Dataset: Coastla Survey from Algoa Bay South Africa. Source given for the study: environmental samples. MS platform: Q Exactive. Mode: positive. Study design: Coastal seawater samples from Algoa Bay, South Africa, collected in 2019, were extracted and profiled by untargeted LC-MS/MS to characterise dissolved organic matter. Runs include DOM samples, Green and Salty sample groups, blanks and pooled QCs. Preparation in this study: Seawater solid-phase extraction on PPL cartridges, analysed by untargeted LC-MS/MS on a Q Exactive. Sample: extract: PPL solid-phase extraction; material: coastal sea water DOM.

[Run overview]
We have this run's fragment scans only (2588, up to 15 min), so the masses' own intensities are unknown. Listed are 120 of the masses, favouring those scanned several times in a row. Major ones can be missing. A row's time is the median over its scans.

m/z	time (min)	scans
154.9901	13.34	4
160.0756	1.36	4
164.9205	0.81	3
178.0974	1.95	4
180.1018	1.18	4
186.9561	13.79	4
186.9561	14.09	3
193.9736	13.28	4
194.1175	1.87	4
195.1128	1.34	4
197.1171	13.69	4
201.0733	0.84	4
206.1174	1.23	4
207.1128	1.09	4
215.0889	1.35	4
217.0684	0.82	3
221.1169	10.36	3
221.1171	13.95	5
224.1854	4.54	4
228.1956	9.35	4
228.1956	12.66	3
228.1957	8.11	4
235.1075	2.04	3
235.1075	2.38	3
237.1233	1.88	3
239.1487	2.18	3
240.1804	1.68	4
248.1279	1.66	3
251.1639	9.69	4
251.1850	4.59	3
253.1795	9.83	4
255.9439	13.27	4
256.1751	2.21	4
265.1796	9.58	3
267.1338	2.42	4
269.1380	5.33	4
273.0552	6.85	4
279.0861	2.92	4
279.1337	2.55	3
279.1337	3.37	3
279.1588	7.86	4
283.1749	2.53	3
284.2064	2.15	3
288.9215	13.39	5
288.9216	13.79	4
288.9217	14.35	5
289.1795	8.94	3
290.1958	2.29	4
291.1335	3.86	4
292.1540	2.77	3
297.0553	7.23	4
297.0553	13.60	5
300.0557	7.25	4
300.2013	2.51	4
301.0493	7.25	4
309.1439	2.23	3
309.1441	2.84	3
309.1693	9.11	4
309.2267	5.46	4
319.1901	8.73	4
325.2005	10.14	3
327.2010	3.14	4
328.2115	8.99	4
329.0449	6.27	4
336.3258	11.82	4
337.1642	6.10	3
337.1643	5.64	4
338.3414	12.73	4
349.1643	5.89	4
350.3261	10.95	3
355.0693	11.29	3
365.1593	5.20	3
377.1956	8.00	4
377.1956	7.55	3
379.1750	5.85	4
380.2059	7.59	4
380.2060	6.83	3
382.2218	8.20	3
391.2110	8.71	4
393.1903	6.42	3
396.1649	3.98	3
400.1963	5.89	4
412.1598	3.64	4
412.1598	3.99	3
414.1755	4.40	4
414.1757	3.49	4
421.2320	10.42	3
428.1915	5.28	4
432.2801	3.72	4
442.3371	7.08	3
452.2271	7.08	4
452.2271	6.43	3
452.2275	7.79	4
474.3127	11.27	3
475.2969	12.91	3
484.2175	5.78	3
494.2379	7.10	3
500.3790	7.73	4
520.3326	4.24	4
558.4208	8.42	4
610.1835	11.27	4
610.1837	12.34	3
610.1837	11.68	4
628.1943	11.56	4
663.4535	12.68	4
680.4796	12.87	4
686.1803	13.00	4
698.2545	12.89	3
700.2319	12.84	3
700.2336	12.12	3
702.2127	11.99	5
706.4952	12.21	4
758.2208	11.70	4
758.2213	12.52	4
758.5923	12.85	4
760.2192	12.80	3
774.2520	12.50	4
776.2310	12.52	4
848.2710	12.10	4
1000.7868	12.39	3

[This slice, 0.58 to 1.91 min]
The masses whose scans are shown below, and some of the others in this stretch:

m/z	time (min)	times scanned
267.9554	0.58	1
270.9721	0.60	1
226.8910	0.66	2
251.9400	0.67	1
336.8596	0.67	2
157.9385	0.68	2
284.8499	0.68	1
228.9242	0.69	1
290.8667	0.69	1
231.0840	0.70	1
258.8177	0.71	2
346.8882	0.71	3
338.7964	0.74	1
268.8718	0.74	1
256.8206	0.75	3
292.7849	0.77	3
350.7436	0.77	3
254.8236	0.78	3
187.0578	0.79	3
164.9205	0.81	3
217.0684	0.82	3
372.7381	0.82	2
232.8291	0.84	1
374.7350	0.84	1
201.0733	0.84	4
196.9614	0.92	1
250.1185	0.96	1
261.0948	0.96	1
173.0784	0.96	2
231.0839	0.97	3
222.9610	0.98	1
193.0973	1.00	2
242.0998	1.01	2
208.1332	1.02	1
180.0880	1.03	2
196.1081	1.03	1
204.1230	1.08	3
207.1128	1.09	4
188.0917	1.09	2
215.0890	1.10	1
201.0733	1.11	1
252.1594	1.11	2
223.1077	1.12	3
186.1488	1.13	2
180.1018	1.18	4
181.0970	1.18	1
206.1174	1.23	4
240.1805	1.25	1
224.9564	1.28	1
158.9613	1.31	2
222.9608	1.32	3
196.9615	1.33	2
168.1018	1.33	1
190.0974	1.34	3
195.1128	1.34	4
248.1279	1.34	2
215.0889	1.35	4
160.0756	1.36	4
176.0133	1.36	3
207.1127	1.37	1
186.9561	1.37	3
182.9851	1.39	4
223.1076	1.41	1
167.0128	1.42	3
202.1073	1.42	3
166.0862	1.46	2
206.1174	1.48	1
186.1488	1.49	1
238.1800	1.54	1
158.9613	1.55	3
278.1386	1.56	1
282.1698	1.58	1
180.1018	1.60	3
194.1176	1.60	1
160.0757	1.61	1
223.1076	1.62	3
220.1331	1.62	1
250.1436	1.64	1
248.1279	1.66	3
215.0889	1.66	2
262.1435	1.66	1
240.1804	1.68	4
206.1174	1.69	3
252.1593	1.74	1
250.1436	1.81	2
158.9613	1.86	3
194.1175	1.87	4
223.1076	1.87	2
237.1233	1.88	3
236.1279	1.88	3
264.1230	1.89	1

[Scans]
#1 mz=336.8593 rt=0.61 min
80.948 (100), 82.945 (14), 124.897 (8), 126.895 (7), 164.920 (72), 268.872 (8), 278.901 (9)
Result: Likely inorganic or metal-containing ion. Confidence 0.80.

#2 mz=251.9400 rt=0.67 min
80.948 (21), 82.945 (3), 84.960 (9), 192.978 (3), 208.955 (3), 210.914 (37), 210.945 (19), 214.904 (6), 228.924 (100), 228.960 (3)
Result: Likely inorganic or metal-containing ion. Confidence 0.80.

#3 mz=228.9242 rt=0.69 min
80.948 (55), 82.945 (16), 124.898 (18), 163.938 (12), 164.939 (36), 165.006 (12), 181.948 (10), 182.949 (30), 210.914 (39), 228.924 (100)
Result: Likely inorganic or metal-containing ion. Confidence 0.80.

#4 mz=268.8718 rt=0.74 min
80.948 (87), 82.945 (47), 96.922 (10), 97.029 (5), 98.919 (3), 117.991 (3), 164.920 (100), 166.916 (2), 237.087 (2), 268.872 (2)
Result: Likely inorganic or metal-containing ion. Confidence 0.80.

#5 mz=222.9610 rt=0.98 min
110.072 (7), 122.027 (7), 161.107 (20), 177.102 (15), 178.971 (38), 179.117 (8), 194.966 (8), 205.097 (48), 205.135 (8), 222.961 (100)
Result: Mass differences fit CO to 194.966, CO2 to 178.971.

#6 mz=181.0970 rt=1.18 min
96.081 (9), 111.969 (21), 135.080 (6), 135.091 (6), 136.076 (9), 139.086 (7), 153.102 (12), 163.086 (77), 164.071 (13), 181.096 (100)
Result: Composition C9H13N2O2+; not identified further. This scan alone may not settle the call. Confidence 0.97.
Assigned peaks: m/z 181.096 precursor | m/z 164.071 C9H10NO2+ (NH3 lost) | m/z 163.086 C9H11N2O+ (H2O lost) | m/z 153.102 C8H13N2O+ (CO lost) | m/z 139.086 C7H11N2O+ (C2H2O lost) | m/z 136.076 C8H10NO+ (CH3NO lost) | m/z 96.081 C6H10N+ (C3H3NO2 lost)

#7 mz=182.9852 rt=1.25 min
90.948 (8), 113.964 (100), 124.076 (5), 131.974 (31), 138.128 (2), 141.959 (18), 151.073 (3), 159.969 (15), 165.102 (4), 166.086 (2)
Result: Likely inorganic or metal-containing ion. Confidence 0.80.

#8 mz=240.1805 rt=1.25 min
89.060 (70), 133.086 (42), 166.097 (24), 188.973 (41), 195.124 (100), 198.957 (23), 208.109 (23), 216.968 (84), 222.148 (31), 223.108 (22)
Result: Composition C10H26NO5+; not identified further. This scan alone may not settle the call.

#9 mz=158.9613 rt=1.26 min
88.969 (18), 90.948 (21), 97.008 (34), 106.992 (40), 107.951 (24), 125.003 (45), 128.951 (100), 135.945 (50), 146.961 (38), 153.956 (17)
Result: Likely salt cluster ion. Confidence 0.97.

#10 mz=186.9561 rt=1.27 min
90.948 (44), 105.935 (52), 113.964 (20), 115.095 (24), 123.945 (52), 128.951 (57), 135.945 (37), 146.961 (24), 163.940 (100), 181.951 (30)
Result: Likely inorganic or metal-containing ion. Confidence 0.80.

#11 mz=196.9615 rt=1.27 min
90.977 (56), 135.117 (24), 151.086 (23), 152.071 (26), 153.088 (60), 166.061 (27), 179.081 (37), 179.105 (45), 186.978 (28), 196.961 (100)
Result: Unknown.

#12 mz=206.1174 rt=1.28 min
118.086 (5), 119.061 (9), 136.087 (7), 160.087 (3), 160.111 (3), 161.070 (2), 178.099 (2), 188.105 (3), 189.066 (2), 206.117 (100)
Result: Ion formula probably C12H16NO2+.

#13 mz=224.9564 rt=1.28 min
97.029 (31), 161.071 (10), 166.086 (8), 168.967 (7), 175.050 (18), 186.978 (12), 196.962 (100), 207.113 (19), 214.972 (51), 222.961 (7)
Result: Reads as iron adduct ion (FeC3H7NO7+). Confidence 0.53.

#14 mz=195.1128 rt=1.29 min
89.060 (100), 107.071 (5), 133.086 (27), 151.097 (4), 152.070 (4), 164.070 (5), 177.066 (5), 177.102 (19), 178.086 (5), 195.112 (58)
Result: Composition C10H15N2O2+; not identified further. This scan alone may not settle the call. Confidence 0.97.
Assigned peaks: m/z 195.112 precursor | m/z 177.102 C10H13N2O+ (H2O lost) | m/z 164.070 C9H10NO2+ (CH5N lost)

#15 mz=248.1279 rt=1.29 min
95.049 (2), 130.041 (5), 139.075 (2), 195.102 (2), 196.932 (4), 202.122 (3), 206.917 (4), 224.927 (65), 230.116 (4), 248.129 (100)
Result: Ion formula probably C14H18NO3+.

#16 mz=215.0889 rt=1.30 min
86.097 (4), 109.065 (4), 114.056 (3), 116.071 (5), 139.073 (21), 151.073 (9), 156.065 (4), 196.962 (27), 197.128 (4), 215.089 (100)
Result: Mass differences fit CH2O2 + H2O to 151.073.

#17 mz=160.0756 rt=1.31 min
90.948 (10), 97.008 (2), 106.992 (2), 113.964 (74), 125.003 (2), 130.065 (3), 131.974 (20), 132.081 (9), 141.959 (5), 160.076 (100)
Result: Ion formula probably C10H10NO+. May be an in-source fragment.

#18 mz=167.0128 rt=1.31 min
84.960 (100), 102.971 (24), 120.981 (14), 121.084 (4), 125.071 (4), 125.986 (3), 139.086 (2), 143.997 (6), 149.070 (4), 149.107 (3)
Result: Likely inorganic or metal-containing ion. Confidence 0.80.

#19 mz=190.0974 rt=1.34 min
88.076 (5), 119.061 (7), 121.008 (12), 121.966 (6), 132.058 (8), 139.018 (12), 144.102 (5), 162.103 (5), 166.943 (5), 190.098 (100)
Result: Ion formula probably C10H12N3O+.

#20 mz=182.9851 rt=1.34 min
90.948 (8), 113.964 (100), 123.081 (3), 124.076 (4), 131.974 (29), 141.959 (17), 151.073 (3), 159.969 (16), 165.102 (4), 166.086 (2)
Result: Likely inorganic or metal-containing ion. Confidence 0.80.

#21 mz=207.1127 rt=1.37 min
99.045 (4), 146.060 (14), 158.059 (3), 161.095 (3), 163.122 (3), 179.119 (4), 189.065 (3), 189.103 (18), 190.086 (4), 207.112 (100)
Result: Composition C11H15N2O2+; not identified further. This scan alone may not settle the call. Confidence 0.97.
Assigned peaks: m/z 207.112 precursor | m/z 190.086 C11H12NO2+ (NH3 lost) | m/z 189.103 C11H13N2O+ (H2O lost) | m/z 179.119 C10H15N2O+ (CO lost) | m/z 146.060 C9H8NO+ (C2H7NO lost) | m/z 99.045 C5H7O2+

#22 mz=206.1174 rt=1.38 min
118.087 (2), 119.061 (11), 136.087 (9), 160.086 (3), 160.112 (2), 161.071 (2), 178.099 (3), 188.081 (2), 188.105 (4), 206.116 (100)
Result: Mass differences fit CH2O2 to 160.112. Low-mass fragments fit 136.087 C7H10N3+.

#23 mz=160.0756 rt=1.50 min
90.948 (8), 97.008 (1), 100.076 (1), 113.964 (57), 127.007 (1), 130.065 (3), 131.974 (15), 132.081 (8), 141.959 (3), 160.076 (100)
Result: Ion formula probably C10H10NO+. May be an in-source fragment.

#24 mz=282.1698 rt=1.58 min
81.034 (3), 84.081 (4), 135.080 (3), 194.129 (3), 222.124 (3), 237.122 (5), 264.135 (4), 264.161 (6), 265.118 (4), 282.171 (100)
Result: C15H24NO4+; most likely C15H23NO4 as [M+H]+. No structure assigned. Confidence 0.72.
Assigned peaks: m/z 282.171 precursor | m/z 264.135 C15H20O4+• | m/z 84.081 C5H10N+ | m/z 81.034 C5H5O+

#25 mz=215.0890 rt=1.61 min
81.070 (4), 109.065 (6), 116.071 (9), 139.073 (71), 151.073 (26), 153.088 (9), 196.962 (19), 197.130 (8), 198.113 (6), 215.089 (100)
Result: Ion formula probably C8H16NaO5+. Confidence 0.53.
Assigned peaks: m/z 215.089 precursor | m/z 153.088 C7H14NaO2+ (CH2O3 lost) | m/z 151.073 C7H12NaO2+ (CH2O2 + H2O lost) | m/z 139.073 C6H12NaO2+ (C2H4O3 lost) | m/z 109.065 C7H9O+ | m/z 81.070 C6H9+

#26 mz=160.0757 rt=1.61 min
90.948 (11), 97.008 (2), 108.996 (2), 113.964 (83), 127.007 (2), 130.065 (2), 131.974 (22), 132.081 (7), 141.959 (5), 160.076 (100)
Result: Ion formula probably C10H10NO+. May be an in-source fragment. Much of the strong signal is not assigned to this ion.

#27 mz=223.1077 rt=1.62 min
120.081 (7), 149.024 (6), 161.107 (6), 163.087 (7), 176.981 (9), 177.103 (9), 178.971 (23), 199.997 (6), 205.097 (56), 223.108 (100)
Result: C11H15N2O3+; most likely C11H14N2O3 as [M+H]+. No structure assigned. Confidence 0.76.
Assigned peaks: m/z 223.108 precursor | m/z 205.097 C11H13N2O2+ (H2O lost) | m/z 177.103 C10H13N2O+ (CH2O2 lost) | m/z 163.087 C9H11N2O+ (C2H4O2 lost) | m/z 161.107 C10H13N2+ (CH2O3 lost) | m/z 149.024 C8H5O3+ (C3H10N2 lost) | m/z 120.081 C8H10N+

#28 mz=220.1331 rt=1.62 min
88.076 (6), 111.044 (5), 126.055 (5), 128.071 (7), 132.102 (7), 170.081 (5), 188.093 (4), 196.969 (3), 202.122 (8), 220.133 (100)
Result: C13H18NO2+; most likely C13H17NO2 as [M+H]+. No structure assigned. Confidence 0.75.
Assigned peaks: m/z 220.133 precursor | m/z 202.122 C13H16NO+ (H2O lost) | m/z 132.102 C6H14NO2+ (C7H4 lost) | m/z 128.071 C6H10NO2+ (C7H8 lost) | m/z 126.055 C6H8NO2+ (C7H10 lost) | m/z 111.044 C6H7O2+ | m/z 88.076 C4H10NO+

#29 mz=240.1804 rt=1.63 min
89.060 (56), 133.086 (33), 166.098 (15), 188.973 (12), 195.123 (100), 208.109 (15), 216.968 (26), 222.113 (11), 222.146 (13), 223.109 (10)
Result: [M+NH4]+ of C10H22O5; best candidate, uncertain: 3,6,9,12-Tetraoxatetradecan-1-ol, CCOCCOCCOCCOCCO. Confidence 0.57.
Candidates for C10H22O5 [M+NH4]+, with the chance of each: 3,6,9,12-Tetraoxatetradecan-1-ol, CCOCCOCCOCCOCCO: 57% | 2-[2-[2-(1-ethoxyethoxy)ethoxy]ethoxy]ethanol, CCOC(C)OCCOCCOCCO: 3% | something else: 40%
Assigned peaks: m/z 195.123 C8H19O5+ (C2H7N lost) | m/z 89.060 C4H9O2+

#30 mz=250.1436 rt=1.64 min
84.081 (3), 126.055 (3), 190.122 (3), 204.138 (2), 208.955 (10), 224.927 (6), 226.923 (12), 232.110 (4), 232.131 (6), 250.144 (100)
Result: Ion formula probably C14H20NO3+.

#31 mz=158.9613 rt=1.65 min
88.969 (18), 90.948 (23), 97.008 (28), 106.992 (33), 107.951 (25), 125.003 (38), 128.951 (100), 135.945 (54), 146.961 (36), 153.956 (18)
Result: Reads as iron adduct ion (FeC3H5NO3+). Confidence 0.97.

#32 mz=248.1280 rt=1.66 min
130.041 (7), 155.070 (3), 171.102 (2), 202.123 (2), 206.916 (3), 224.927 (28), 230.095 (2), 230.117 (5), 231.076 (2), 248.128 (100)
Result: Ion formula probably C14H18NO3+.

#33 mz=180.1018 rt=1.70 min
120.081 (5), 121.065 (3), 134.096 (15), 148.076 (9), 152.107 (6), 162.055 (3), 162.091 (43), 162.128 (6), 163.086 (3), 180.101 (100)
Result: C10H14NO2+; most likely C10H13NO2 as [M+H]+. No structure assigned. Confidence 0.84.
Assigned peaks: m/z 180.101 precursor | m/z 162.091 C10H12NO+ (H2O lost) | m/z 152.107 C9H14NO+ (CO lost) | m/z 148.076 C9H10NO+ (CH4O lost) | m/z 134.096 C9H12N+ (CH2O2 lost) | m/z 121.065 C8H9O+ (C2H5NO lost) | m/z 120.081 C8H10N+ (C2H4O2 lost)

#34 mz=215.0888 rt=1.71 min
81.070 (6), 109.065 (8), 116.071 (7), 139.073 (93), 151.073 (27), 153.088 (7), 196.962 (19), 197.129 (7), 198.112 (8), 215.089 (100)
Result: Ion formula probably C8H16NaO5+. Confidence 0.53.
Assigned peaks: m/z 215.089 precursor | m/z 153.088 C7H14NaO2+ (CH2O3 lost) | m/z 151.073 C7H12NaO2+ (CH2O2 + H2O lost) | m/z 139.073 C6H12NaO2+ (C2H4O3 lost) | m/z 109.065 C7H9O+ | m/z 81.070 C6H9+

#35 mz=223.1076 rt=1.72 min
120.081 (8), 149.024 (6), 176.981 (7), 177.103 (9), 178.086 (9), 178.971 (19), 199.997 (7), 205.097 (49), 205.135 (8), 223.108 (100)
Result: C11H15N2O3+; most likely C11H14N2O3 as [M+H]+. No structure assigned. Confidence 0.76.
Assigned peaks: m/z 223.108 precursor | m/z 205.097 C11H13N2O2+ (H2O lost) | m/z 178.086 C10H12NO2+ (CH3NO lost) | m/z 177.103 C10H13N2O+ (CH2O2 lost) | m/z 149.024 C8H5O3+ (C3H10N2 lost) | m/z 120.081 C8H10N+

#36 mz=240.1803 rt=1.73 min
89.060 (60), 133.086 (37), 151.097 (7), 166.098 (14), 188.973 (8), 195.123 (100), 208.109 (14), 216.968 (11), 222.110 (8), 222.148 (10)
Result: [M+NH4]+ of C10H22O5; best candidate, uncertain: 3,6,9,12-Tetraoxatetradecan-1-ol, CCOCCOCCOCCOCCO. Confidence 0.58.
Candidates for C10H22O5 [M+NH4]+, with the chance of each: 3,6,9,12-Tetraoxatetradecan-1-ol, CCOCCOCCOCCOCCO: 58% | 2-[2-[2-(1-ethoxyethoxy)ethoxy]ethoxy]ethanol, CCOC(C)OCCOCCOCCO: 3% | something else: 39%
Assigned peaks: m/z 195.123 C8H19O5+ (C2H7N lost) | m/z 151.097 C6H15O4+ (C4H11NO lost) | m/z 89.060 C4H9O2+

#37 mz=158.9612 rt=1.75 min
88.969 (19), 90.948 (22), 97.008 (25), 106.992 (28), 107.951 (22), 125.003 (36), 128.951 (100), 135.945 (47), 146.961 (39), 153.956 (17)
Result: Likely inorganic or metal-containing ion. Confidence 0.80.

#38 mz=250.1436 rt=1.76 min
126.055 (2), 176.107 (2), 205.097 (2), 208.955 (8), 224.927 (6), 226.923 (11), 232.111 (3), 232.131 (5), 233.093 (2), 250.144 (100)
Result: Ion formula probably C14H20NO3+.

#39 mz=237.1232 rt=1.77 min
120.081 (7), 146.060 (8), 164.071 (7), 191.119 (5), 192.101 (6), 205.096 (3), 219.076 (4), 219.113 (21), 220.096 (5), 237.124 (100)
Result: C12H17N2O3+; most likely C12H16N2O3 as [M+H]+. No structure assigned. Confidence 0.83.
Assigned peaks: m/z 237.124 precursor | m/z 219.113 C12H15N2O2+ (H2O lost) | m/z 191.119 C11H15N2O+ (CH2O2 lost) | m/z 164.071 C9H10NO2+ (C3H7NO lost) | m/z 146.060 C9H8NO+ (C3H9NO2 lost) | m/z 120.081 C8H10N+

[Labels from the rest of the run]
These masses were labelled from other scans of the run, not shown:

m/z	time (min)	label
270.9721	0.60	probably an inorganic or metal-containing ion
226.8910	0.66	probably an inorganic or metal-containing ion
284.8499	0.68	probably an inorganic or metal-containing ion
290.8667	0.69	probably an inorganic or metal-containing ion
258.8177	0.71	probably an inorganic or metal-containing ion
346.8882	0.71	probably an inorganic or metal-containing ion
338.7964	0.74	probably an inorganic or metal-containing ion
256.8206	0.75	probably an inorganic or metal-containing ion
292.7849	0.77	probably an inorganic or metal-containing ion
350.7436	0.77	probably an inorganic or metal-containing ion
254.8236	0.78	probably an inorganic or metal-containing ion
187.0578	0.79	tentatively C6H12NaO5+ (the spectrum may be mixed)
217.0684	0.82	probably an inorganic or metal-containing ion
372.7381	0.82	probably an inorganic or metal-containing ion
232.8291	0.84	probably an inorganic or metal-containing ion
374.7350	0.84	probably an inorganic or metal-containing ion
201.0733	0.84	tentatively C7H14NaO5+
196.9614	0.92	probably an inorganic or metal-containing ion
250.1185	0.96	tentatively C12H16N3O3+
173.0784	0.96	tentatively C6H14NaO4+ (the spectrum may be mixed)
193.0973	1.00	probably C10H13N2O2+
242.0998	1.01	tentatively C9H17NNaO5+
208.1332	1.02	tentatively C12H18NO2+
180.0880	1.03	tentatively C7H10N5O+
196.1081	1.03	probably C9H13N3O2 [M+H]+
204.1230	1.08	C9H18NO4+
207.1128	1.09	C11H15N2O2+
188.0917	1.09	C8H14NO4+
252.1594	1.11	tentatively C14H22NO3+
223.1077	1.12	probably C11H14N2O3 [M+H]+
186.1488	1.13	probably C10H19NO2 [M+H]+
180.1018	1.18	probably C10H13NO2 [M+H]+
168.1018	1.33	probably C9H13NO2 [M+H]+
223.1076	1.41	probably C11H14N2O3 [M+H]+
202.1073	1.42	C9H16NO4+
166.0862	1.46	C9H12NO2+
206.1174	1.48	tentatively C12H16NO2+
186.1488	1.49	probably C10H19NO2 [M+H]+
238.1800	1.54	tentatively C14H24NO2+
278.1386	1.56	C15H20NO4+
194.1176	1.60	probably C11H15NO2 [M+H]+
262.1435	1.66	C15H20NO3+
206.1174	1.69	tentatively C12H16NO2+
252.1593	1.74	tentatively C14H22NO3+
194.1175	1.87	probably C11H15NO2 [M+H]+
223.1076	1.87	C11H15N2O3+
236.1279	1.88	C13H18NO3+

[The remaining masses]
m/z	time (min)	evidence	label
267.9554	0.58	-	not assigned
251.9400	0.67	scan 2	probably an inorganic or metal-containing ion
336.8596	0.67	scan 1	probably an inorganic or metal-containing ion
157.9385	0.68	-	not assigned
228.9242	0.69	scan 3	probably an inorganic or metal-containing ion
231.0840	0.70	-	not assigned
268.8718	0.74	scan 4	probably an inorganic or metal-containing ion
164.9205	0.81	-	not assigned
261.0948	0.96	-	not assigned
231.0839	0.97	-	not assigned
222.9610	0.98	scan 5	not assigned
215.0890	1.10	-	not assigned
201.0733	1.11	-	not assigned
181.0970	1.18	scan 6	probably C9H13N2O2+
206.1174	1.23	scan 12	tentatively C12H16NO2+
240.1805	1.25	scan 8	probably C10H26NO5+
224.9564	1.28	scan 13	probably an iron adduct ion
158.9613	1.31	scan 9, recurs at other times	probably a salt cluster ion (perhaps background, or a peak's tail)
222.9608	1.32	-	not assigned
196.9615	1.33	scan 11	not assigned
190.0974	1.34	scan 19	tentatively C10H12N3O+
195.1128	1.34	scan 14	probably C10H15N2O2+
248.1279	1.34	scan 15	tentatively C14H18NO3+
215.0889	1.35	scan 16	not assigned
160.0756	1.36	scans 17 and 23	tentatively C10H10NO+
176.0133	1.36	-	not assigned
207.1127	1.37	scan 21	probably C11H15N2O2+
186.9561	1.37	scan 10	probably an inorganic or metal-containing ion
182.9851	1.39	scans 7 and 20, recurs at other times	probably an inorganic or metal-containing ion (perhaps background, or a peak's tail)
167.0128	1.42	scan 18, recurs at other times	probably an inorganic or metal-containing ion (perhaps background, or a peak's tail)
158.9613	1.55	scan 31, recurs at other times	probably an iron adduct ion (perhaps background, or a peak's tail)
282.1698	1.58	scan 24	probably C15H23NO4 [M+H]+
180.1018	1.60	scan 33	probably C10H13NO2 [M+H]+
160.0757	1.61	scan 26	tentatively C10H10NO+ (the spectrum may be mixed)
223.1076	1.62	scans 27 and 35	probably C11H14N2O3 [M+H]+
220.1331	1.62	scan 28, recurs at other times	probably C13H17NO2 [M+H]+ (perhaps background, or a peak's tail)
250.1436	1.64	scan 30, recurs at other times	tentatively C14H20NO3+ (perhaps background, or a peak's tail)
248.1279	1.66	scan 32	tentatively C14H18NO3+
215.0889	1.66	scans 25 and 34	tentatively C8H16NaO5+
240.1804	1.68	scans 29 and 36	tentatively 3,6,9,12-Tetraoxatetradecan-1-ol, C10H22O5 [M+NH4]+, usually a lab contaminant
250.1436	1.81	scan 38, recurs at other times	tentatively C14H20NO3+ (perhaps background, or a peak's tail)
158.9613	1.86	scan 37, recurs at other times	probably an inorganic or metal-containing ion (perhaps background, or a peak's tail)
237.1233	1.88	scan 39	probably C12H16N2O3 [M+H]+
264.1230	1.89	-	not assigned